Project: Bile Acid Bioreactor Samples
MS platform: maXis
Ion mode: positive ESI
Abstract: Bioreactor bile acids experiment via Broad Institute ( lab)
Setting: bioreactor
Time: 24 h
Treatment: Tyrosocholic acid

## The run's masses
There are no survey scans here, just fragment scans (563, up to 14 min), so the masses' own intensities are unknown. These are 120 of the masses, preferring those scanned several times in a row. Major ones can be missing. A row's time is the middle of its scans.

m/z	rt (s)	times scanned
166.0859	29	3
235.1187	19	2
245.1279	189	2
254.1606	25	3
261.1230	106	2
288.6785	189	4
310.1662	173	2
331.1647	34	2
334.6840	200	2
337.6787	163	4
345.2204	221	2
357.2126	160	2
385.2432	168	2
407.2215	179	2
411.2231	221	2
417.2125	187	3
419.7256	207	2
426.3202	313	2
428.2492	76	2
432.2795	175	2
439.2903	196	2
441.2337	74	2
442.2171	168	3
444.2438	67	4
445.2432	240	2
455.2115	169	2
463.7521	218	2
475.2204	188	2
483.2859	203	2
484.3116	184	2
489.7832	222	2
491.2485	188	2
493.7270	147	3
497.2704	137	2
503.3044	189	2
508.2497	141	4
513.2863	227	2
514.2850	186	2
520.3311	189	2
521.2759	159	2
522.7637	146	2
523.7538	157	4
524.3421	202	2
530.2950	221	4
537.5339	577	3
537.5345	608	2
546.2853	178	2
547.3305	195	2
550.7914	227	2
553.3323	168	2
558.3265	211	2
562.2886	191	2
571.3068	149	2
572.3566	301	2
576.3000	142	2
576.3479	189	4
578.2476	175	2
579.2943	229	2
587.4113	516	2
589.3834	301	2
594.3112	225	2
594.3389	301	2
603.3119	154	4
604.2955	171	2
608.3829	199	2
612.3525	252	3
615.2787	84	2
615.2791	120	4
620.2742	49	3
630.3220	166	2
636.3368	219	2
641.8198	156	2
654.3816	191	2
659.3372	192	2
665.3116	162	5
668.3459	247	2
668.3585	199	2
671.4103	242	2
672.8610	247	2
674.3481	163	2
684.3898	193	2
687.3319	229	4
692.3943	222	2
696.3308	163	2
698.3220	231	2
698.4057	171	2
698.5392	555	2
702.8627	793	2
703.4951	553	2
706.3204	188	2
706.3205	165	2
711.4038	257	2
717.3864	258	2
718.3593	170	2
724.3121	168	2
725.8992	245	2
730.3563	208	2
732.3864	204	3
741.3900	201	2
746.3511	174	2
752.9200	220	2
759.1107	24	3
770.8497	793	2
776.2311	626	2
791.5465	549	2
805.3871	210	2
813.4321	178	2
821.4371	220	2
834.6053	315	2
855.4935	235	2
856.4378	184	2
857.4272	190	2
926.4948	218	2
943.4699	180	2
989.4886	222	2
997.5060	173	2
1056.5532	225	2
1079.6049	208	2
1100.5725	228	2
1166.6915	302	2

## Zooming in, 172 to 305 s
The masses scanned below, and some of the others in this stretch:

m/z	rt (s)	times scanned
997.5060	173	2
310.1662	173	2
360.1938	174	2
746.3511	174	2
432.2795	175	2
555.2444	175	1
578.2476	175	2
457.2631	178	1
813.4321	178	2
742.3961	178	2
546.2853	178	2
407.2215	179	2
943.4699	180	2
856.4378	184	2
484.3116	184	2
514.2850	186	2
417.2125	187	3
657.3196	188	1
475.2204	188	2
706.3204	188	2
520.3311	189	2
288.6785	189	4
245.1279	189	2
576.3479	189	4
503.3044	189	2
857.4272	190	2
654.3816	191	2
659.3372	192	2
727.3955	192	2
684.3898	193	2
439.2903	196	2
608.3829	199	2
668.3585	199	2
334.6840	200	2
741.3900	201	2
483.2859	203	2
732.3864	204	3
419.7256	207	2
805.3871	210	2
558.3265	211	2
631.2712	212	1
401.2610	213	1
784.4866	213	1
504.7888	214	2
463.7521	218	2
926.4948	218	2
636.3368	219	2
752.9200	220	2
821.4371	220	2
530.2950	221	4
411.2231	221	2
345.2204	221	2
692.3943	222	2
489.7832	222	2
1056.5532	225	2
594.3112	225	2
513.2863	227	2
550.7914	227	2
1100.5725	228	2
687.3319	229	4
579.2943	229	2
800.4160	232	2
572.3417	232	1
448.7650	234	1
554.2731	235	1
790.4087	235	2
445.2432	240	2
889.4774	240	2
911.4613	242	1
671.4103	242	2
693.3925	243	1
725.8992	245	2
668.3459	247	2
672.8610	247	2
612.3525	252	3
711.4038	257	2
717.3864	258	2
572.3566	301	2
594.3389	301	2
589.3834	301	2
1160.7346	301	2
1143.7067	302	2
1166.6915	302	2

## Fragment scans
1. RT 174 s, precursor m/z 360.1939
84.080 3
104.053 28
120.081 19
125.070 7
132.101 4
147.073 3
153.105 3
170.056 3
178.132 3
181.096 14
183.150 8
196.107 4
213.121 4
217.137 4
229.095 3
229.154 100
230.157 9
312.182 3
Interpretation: Likely formula C16H29N3O4S ([M+H]+, ion C16H30N3O4S+).
Peaks: 229.154 = C11H21N2O3+ | 183.150 = C10H19N2O+ | 181.096 = C9H13N2O2+ | 132.101 = C6H14NO2+ | 125.070 = C6H9N2O+ | 120.081 = C8H10N+ | 104.053 = C4H10NS+
Possible structures for C16H29N3O4S [M+H]+ (probability): Met-Pro-Ile, CCC(C)C(NC(=O)C1CCCN1C(=O)C(N)CCSC)C(=O)O 0.26 | Met-Pro-Leu, CSCCC(N)C(=O)N1CCCC1C(=O)NC(CC(C)C)C(=O)O 0.21 | other 0.53

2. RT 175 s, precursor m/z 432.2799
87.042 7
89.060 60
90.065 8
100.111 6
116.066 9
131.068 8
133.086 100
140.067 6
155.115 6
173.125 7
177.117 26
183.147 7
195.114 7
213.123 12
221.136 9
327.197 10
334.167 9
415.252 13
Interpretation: Tentative composition C18H42NO10+.
Peaks: 415.252 = C18H39O10+ loss of NH3 | 327.197 = C14H31O8+ | 221.136 = C10H21O5+ | 133.086 = C6H13O3+ | 100.111 = C6H14N+ | 89.060 = C4H9O2+ | 87.042 = C4H7O2+

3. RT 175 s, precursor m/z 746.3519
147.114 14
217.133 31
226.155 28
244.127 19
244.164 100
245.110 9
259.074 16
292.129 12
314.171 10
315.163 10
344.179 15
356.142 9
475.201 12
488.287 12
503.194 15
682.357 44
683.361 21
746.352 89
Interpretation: Likely formula C35H51N7O9S ([M+H]+, ion C35H52N7O9S+). Class: Polypeptides. A better scan would help confirm this.
Peaks: 746.352 = C35H52N7O9S+ precursor | 244.164 = C11H22N3O3+ | 226.155 = C11H20N3O2+ | 217.133 = C13H17N2O+ | 147.114 = C6H15N2O2+
Possible structures for C35H51N7O9S [M+H]+ (probability): CS(=O)CCC(NC(=O)C1CCC(=O)N1)C(=O)N1CCCC1C(=O)NC(Cc1ccccc1)C(=O)N1CCCC1C(=O)NC(CCCCN)C(=O)O (in silico) 0.14 | other 0.86

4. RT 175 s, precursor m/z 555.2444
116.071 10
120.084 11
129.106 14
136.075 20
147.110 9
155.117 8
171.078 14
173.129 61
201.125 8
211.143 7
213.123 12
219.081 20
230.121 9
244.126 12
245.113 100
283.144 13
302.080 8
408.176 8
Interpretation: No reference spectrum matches. Formula: undetermined. Small ions: 116.071 C5H10NO2+.

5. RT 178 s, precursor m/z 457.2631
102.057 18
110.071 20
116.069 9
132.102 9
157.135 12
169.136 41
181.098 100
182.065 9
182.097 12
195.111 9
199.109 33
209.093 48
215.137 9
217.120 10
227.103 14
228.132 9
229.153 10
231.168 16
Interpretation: Likely formula C21H36N4O7 ([M+H]+, ion C21H37N4O7+). A better scan would help confirm this.
Peaks: 231.168 = C11H23N2O3+ | 229.153 = C11H21N2O3+ | 228.132 = C10H18N3O3+ | 227.103 = C10H15N2O4+ | 215.137 = C10H19N2O3+ | 195.111 = C10H15N2O2+ | 182.097 = C13H12N+ | 182.065 = C5H12NO6+ | 181.098 = C9H13N2O2+ | 157.135 = C8H17N2O+ | 132.102 = C6H14NO2+ | 110.071 = C5H8N3+

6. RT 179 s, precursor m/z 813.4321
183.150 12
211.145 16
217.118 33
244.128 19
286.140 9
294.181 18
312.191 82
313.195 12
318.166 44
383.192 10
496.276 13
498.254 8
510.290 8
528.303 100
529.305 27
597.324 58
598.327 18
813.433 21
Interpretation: Likely formula C36H60N8O13 ([M+H]+, ion C36H61N8O13+).
Peaks: 813.433 = C36H61N8O13+ precursor | 294.181 = C15H24N3O3+ | 211.145 = C11H19N2O2+ | 183.150 = C10H19N2O+

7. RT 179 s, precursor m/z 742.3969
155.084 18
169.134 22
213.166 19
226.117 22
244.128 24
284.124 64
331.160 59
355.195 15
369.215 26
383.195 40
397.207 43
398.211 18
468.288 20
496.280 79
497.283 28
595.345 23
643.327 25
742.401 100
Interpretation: [M+H]+ of C33H55N7O12; a weak lead is CCC(C)C(NC(=O)C(CCC(=O)O)NC(=O)CNC(=O)C1CCCN1C(=O)C(N)C(C)C)C(=O)NC(C(=O)NC(CCC(=O)O)C(=O)O)C(C)C or something close to it.
Peaks: 742.401 = C33H56N7O12+ precursor | 643.327 = C28H47N6O11+ loss of C5H9NO | 213.166 = C16H21+ | 169.134 = C9H17N2O+ | 155.084 = C12H11+
Possible structures for C33H55N7O12 [M+H]+ (probability): CCC(C)C(NC(=O)C(CCC(=O)O)NC(=O)CNC(=O)C1CCCN1C(=O)C(N)C(C)C)C(=O)NC(C(=O)NC(CCC(=O)O)C(=O)O)C(C)C 0.29 | other 0.71

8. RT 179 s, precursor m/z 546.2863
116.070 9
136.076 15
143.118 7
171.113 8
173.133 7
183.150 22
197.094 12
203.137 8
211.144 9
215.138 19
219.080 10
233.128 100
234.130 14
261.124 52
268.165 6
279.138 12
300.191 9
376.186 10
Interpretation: Likely formula C27H39N5O7 ([M+H]+, ion C27H40N5O7+). A better scan would help confirm this.
Peaks: 279.138 = C19H19O2+ | 268.165 = C13H22N3O3+ | 261.124 = C14H17N2O3+ | 233.128 = C13H17N2O2+ | 219.080 = C16H11O+ | 215.138 = C10H19N2O3+ | 211.144 = C11H19N2O2+ | 183.150 = C10H19N2O+ | 173.133 = C13H17+ | 171.113 = C8H15N2O2+ | 143.118 = C7H15N2O+ | 136.076 = C8H10NO+ | 116.070 = C5H10NO2+
Possible structures for C27H39N5O7 [M+H]+ (probability): CC(N)C(=O)NC(C(=O)N1CCCC1C(=O)NC(Cc1ccc(O)cc1)C(=O)N1CCCC1C(=O)O)C(C)C 0.45 | other 0.55

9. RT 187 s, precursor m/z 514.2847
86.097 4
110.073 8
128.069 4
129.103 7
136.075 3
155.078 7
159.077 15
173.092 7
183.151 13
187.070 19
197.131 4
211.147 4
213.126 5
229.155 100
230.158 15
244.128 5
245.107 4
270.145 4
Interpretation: Tentative composition C23H40N5O8+.
Peaks: 244.128 = C10H18N3O4+ | 229.155 = C11H21N2O3+ | 213.126 = C15H17O+ | 173.092 = C7H13N2O3+ | 159.077 = C6H11N2O3+ | 129.103 = C6H13N2O+

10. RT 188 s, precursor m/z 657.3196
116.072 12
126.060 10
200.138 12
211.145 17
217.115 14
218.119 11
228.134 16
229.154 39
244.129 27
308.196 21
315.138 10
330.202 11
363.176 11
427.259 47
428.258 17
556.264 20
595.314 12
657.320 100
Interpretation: Tentative composition C30H46N6NaO9+. Another ion of the same compound would help confirm this.
Peaks: 657.320 = C30H46N6NaO9+ precursor | 218.119 = C13H16NO2+ | 116.072 = C5H10NO2+

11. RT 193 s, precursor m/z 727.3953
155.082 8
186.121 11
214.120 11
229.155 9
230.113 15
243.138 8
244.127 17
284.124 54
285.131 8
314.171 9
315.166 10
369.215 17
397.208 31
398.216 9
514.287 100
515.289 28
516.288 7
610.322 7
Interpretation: Tentative composition C32H55N8O11+.
Peaks: 229.155 = C11H21N2O3+ | 155.082 = C7H11N2O2+

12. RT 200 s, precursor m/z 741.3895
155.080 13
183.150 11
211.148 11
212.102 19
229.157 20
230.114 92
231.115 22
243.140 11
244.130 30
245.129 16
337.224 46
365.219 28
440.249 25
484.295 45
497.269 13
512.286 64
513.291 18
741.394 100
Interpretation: [M+H]+ of C36H52N8O9; a weak lead is CCC(C)C(NC(=O)C1CCCN1C(=O)CNC(=O)C1CCCN1C(=O)C(N)Cc1ccccc1)C(=O)N1CCCC1C(=O)NC(CC(N)=O)C(=O)O or something close to it.
Peaks: 741.394 = C36H53N8O9+ precursor | 212.102 = C9H14N3O3+ | 211.148 = C16H19+ | 183.150 = C10H19N2O+

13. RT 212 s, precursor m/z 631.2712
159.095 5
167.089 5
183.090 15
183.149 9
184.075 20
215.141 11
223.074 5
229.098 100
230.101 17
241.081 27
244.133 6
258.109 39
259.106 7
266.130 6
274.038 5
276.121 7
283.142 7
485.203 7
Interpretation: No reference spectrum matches. Ranked ion formulas (unconfirmed): C28H43N2O14+, score 0.11.

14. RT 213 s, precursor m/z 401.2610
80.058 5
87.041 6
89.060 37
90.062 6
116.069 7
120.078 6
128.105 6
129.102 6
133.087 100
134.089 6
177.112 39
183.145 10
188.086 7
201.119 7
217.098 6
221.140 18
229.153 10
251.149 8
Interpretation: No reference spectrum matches. Formula: undetermined. Small ions: 116.069 C5H10NO2+, 89.060 C4H9O2+. Commonly read as 89.060 (polyethylene glycol unit), though other structures fit.

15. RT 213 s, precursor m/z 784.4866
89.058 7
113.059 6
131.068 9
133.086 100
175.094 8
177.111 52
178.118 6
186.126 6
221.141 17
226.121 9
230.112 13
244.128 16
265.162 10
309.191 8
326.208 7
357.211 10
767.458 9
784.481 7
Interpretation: [M+NH4]+ of C34H70O18, probably HO-PEG17-OH, OCCOCCOCCOCCOCCOCCOCCOCCOCCOCCOCCOCCOCCOCCOCCOCCOCCO.
Peaks: 784.481 = C34H74NO18+ precursor | 767.458 = C34H71O18+ loss of NH3 | 357.211 = C15H33O9+ | 309.191 = C14H29O7+ | 265.162 = C12H25O6+ | 226.121 = C15H16NO+ | 186.126 = C13H16N+ | 177.111 = C8H17O4+ | 133.086 = C6H13O3+ | 113.059 = C6H9O2+ | 89.058 = C4H9O2+
Possible structures for C34H70O18 [M+NH4]+ (probability): HO-PEG17-OH, OCCOCCOCCOCCOCCOCCOCCOCCOCCOCCOCCOCCOCCOCCOCCOCCOCCO 0.79 | other 0.21

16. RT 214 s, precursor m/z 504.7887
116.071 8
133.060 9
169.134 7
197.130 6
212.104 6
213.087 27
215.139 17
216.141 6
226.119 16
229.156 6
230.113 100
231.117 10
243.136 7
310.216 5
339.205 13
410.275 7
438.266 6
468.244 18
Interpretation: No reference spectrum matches. Formula: undetermined. Small ions: 116.071 C5H10NO2+.

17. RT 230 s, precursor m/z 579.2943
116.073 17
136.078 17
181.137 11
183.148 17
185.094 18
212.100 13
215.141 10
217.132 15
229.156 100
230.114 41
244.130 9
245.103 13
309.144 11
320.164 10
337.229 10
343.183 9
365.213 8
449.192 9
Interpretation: Tentative composition C30H39N6O6+. The call may need more than this one scan.
Peaks: 244.130 = C10H18N3O4+ | 230.114 = C9H16N3O4+ | 183.148 = C10H19N2O+

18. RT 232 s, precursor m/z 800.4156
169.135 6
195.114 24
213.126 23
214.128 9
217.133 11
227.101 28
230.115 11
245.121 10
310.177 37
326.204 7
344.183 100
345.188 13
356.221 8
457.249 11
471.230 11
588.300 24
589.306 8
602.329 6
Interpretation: Likely formula C39H57N7O11 ([M+H]+, ion C39H58N7O11+). Class: Carboxylic acids and derivatives.
Peaks: 217.133 = C13H17N2O+ | 195.114 = C10H15N2O2+ | 169.135 = C9H17N2O+

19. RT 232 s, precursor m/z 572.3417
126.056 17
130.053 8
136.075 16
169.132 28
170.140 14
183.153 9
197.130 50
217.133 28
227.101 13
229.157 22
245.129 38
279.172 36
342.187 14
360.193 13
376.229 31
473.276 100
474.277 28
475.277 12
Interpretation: Likely formula C30H45N5O6 ([M+H]+, ion C30H46N5O6+). A better scan would help confirm this.
Peaks: 473.276 = C25H37N4O5+ loss of C5H9NO | 376.229 = C25H30NO2+ | 360.193 = C19H26N3O4+ | 342.187 = C17H28NO6+ | 245.129 = C14H17N2O2+ | 227.101 = C10H15N2O4+ | 217.133 = C13H17N2O+ | 197.130 = C10H17N2O2+ | 170.140 = C7H16N5+ | 169.132 = C9H17N2O+ | 136.075 = C8H10NO+ | 126.056 = C6H8NO2+
Possible structures for C30H45N5O6 [M+H]+ (probability): CC(C)CC(NC(=O)C(Cc1ccccc1)NC(=O)C1CCCN1C(=O)C1CCCN1C(=O)C(N)C(C)C)C(=O)O 0.24 | other 0.76

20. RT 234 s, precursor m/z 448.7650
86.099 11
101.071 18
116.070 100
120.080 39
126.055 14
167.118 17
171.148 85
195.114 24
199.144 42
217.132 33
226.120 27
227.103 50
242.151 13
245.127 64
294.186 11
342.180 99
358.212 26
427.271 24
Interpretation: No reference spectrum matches. Formula: undetermined. Small ions: 116.070 C5H10NO2+, 101.071 C4H9N2O+.

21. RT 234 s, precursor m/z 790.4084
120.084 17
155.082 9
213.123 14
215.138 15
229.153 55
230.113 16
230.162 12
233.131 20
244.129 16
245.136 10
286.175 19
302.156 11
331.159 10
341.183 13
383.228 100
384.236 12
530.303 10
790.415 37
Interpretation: [M+H]+ of C41H55N7O9; probably CCC(C)C(NC(=O)C1CCCN1C(=O)CNC(=O)C1CCCN1C(=O)C(Cc1ccccc1)NC(=O)C1CCCN1C(=O)C(N)Cc1ccc(O)cc1)C(=O)O or a near isomer.
Peaks: 790.415 = C41H56N7O9+ precursor | 229.153 = C11H21N2O3+ | 215.138 = C10H19N2O3+ | 213.123 = C10H17N2O3+ | 155.082 = C7H11N2O2+

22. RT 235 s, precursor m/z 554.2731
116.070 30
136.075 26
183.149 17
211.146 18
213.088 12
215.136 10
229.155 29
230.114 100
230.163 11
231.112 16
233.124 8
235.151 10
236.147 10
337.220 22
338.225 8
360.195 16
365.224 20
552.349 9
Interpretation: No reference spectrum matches. Formula: undetermined. Precursor loses C12H20O10 to 230.163. Small ions: 116.070 C5H10NO2+.

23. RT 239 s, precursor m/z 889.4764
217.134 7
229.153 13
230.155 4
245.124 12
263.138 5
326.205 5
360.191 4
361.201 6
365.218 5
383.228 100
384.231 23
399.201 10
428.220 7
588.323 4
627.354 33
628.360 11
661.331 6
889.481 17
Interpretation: [M+H]+ of C46H64N8O10; a weak lead is CCC(C)C(NC(=O)C1CCCN1C(=O)CNC(=O)C1CCCN1C(=O)C(Cc1ccccc1)NC(=O)C1CCCN1C(=O)C(Cc1ccc(O)cc1)NC(=O)C(N)C(C)C)C(=O)O or something close to it. Class: Carboxylic acids and derivatives.
Peaks: 889.481 = C46H65N8O10+ precursor | 217.134 = C13H17N2O+
Possible structures for C46H64N8O10 [M+H]+ (probability): CCC(C)C(NC(=O)C1CCCN1C(=O)CNC(=O)C1CCCN1C(=O)C(Cc1ccccc1)NC(=O)C1CCCN1C(=O)C(Cc1ccc(O)cc1)NC(=O)C(N)C(C)C)C(=O)O 0.38 | other 0.62

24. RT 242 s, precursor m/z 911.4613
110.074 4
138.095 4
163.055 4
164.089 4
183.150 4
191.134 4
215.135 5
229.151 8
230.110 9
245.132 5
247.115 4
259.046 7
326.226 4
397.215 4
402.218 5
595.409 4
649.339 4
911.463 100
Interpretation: Comes out with scan 23, and the two masses fit one molecule, C46H64N8O10, as [M+H]+ there and [M+Na]+ here. [M+Na]+ of C46H64N8O10; a weak lead is CCC(C)C(NC(=O)C1CCCN1C(=O)CNC(=O)C1CCCN1C(=O)C(Cc1ccccc1)NC(=O)C1CCCN1C(=O)C(Cc1ccc(O)cc1)NC(=O)C(N)C(C)C)C(=O)O or something close to it. Class: Carboxylic acids and derivatives. Another ion of the same compound would help confirm this.
Peaks: 911.463 = C46H64N8NaO10+ precursor | 183.150 = C10H19N2O+ | 163.055 = C13H7+

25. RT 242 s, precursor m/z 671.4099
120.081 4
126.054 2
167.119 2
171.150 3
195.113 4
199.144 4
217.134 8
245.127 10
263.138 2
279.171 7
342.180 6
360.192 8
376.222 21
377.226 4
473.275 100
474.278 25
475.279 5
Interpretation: [M+H]+ of C35H54N6O7; a weak lead is CC(C)CC(NC(=O)C(Cc1ccccc1)NC(=O)C1CCCN1C(=O)C1CCCN1C(=O)C(NC(=O)C(N)C(C)C)C(C)C)C(=O)O or something close to it. Class: Polypeptides.
Peaks: 279.171 = C15H23N2O3+ | 245.127 = C14H17N2O2+ | 217.134 = C13H17N2O+ | 120.081 = C8H10N+

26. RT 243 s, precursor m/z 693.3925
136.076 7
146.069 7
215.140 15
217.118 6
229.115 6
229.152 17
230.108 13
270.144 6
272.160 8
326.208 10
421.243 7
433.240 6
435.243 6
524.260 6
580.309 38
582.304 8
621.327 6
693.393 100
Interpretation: Appears at about the same time as scan 25, and the two masses fit one molecule, C35H54N6O7, as [M+H]+ there and [M+Na]+ here. [M+Na]+ of C35H54N6O7; a weak lead is CC(C)CC(NC(=O)C(Cc1ccccc1)NC(=O)C1CCCN1C(=O)C1CCCN1C(=O)C(NC(=O)C(N)C(C)C)C(C)C)C(=O)O or something close to it. Class: Polypeptides. Another ion of the same compound would help confirm this.
Peaks: 693.393 = C35H54N6NaO7+ precursor | 621.327 = C32H46N4NaO7+ loss of C3H8N2 | 136.076 = C8H10NO+

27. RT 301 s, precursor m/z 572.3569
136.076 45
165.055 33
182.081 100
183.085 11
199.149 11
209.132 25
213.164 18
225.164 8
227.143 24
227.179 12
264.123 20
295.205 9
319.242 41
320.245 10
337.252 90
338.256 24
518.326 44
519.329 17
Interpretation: Tyr-CA, C33H49NO7, [M+H]+, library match (level 2). SMILES CC(CCC(=O)NC(Cc1ccc(O)cc1)C(=O)O)C1CCC2C3C(O)CC4CC(O)CCC4(C)C3CC(O)C12C.
Peaks: 518.326 = C33H44NO4+ loss of 3 H2O | 337.252 = C24H33O+ | 319.242 = C24H31+ | 295.205 = C21H27O+ | 264.123 = C14H18NO4+ | 227.179 = C17H23+ | 227.143 = C16H19O+ | 225.164 = C17H21+ | 213.164 = C16H21+ | 209.132 = C16H17+ | 199.149 = C15H19+ | 182.081 = C9H12NO3+ | 165.055 = C9H9O3+ | 136.076 = C8H10NO+ tyrosine immonium

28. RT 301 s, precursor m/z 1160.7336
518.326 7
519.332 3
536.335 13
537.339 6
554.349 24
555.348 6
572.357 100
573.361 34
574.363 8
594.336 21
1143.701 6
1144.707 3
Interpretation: Appears at about the same time as scan 27, and together they fit one molecule, C33H49NO7, as [M+H]+ there and [2M+NH4]+ here. So this ion is probably C66H102N3O14+.

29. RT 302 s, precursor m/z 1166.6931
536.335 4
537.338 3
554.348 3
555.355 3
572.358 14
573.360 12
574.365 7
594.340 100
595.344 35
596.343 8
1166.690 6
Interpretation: Tentative composition C66H98N2NaO14+. The selected precursor is its M+1 isotope peak.

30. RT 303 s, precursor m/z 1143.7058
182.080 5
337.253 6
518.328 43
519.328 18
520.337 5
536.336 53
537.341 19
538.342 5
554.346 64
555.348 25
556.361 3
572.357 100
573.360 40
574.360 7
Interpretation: Elutes with scan 27, and together they fit one molecule, C33H49NO7, as [M+H]+ there and [2M+H]+ here. So this ion is probably C66H99N2O14+.

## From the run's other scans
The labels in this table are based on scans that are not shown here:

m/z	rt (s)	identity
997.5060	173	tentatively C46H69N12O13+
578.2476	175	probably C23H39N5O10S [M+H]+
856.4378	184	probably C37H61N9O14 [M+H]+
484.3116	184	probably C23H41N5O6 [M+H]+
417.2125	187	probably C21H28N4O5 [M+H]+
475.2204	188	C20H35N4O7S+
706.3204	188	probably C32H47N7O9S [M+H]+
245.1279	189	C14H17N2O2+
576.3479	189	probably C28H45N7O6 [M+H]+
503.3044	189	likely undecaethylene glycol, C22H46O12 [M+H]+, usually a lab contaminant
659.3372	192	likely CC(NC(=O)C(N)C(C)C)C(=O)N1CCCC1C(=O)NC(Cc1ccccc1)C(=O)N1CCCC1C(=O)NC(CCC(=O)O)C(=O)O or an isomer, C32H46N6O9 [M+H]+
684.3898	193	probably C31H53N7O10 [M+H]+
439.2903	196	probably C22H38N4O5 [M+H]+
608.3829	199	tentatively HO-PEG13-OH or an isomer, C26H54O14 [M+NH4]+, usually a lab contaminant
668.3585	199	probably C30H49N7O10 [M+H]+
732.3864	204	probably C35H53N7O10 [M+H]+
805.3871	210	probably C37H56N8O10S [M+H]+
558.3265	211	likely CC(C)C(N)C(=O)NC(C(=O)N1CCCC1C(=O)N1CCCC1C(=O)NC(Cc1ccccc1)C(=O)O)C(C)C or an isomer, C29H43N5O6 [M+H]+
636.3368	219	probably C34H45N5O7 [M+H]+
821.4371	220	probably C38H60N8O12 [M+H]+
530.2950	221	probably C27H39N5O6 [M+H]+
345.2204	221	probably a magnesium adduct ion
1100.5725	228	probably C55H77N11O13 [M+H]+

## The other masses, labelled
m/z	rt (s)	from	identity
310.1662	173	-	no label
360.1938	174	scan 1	probably C16H29N3O4S [M+H]+
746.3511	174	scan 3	probably C35H51N7O9S [M+H]+
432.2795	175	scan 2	tentatively C18H42NO10+
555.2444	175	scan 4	no label
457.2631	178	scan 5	probably C21H36N4O7 [M+H]+
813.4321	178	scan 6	probably C36H60N8O13 [M+H]+
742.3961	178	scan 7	tentatively CCC(C)C(NC(=O)C(CCC(=O)O)NC(=O)CNC(=O)C1CCCN1C(=O)C(N)C(C)C)C(=O)NC(C(=O)NC(CCC(=O)O)C(=O)O)C(C)C or an isomer, C33H55N7O12 [M+H]+
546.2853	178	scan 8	probably C27H39N5O7 [M+H]+
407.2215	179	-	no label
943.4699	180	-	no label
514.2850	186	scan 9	tentatively C23H40N5O8+
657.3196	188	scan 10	tentatively C30H46N6NaO9+
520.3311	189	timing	probably [M+NH4]+ of the molecule that gives 503.3044 (likely undecaethylene glycol), usually a lab contaminant
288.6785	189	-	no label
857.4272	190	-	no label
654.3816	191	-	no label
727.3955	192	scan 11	tentatively C32H55N8O11+
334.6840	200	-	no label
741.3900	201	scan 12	tentatively CCC(C)C(NC(=O)C1CCCN1C(=O)CNC(=O)C1CCCN1C(=O)C(N)Cc1ccccc1)C(=O)N1CCCC1C(=O)NC(CC(N)=O)C(=O)O or an isomer, C36H52N8O9 [M+H]+
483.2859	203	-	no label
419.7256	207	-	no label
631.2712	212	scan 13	no label
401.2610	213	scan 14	no label
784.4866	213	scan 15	likely HO-PEG17-OH, C34H70O18 [M+NH4]+, usually a lab contaminant
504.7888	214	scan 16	no label
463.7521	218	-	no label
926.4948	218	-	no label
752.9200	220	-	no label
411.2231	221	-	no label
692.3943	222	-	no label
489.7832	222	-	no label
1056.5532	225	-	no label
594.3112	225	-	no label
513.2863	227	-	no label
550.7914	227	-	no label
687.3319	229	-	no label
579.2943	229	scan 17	tentatively C30H39N6O6+
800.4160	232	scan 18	probably C39H57N7O11 [M+H]+
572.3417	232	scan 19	probably C30H45N5O6 [M+H]+
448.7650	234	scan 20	no label
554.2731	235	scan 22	no label
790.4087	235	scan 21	likely CCC(C)C(NC(=O)C1CCCN1C(=O)CNC(=O)C1CCCN1C(=O)C(Cc1ccccc1)NC(=O)C1CCCN1C(=O)C(N)Cc1ccc(O)cc1)C(=O)O or an isomer, C41H55N7O9 [M+H]+
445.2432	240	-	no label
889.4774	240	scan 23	tentatively CCC(C)C(NC(=O)C1CCCN1C(=O)CNC(=O)C1CCCN1C(=O)C(Cc1ccccc1)NC(=O)C1CCCN1C(=O)C(Cc1ccc(O)cc1)NC(=O)C(N)C(C)C)C(=O)O or an isomer, C46H64N8O10 [M+H]+
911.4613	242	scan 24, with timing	probably [M+Na]+ of the molecule that gives 889.4774 (C46H64N8O10)
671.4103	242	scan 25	tentatively CC(C)CC(NC(=O)C(Cc1ccccc1)NC(=O)C1CCCN1C(=O)C1CCCN1C(=O)C(NC(=O)C(N)C(C)C)C(C)C)C(=O)O or an isomer, C35H54N6O7 [M+H]+
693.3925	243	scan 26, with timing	probably [M+Na]+ of the molecule that gives 671.4103 (C35H54N6O7)
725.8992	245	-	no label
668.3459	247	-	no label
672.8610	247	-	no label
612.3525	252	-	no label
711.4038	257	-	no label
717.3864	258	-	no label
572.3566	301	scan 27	putatively Tyr-CA, C33H49NO7 [M+H]+
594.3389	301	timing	probably [M+Na]+ of the molecule that gives 572.3566 (putatively Tyr-CA)
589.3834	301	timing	probably [M+NH4]+ of the molecule that gives 572.3566 (putatively Tyr-CA)
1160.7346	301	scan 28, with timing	probably [2M+NH4]+ of the molecule that gives 572.3566 (putatively Tyr-CA)
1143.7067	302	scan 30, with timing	probably [2M+H]+ of the molecule that gives 572.3566 (putatively Tyr-CA)
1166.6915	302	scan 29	perhaps an isotope peak of C66H98N2NaO14+

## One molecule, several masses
- At 189 s, 2 masses probably come from one molecule, likely undecaethylene glycol (C22H46O12), usually a lab contaminant: 503.3044 [M+H]+ and 520.3311 [M+NH4]+.
- At 240 s, 2 masses probably come from one molecule, tentatively CCC(C)C(NC(=O)C1CCCN1C(=O)CNC(=O)C1CCCN1C(=O)C(Cc1ccccc1)NC(=O)C1CCCN1C(=O)C(Cc1ccc(O)cc1)NC(=O)C(N)C(C)C)C(=O)O or an isomer (C46H64N8O10): 889.4774 [M+H]+ and 911.4613 [M+Na]+.
- At 242 s, 2 masses probably come from one molecule, tentatively CC(C)CC(NC(=O)C(Cc1ccccc1)NC(=O)C1CCCN1C(=O)C1CCCN1C(=O)C(NC(=O)C(N)C(C)C)C(C)C)C(=O)O or an isomer (C35H54N6O7): 671.4103 [M+H]+ and 693.3925 [M+Na]+.
- At 301 s, 5 masses probably come from one molecule, putatively Tyr-CA (C33H49NO7): 572.3566 [M+H]+, 594.3389 [M+Na]+, 589.3834 [M+NH4]+, 1143.7067 [2M+H]+ and 1160.7346 [2M+NH4]+.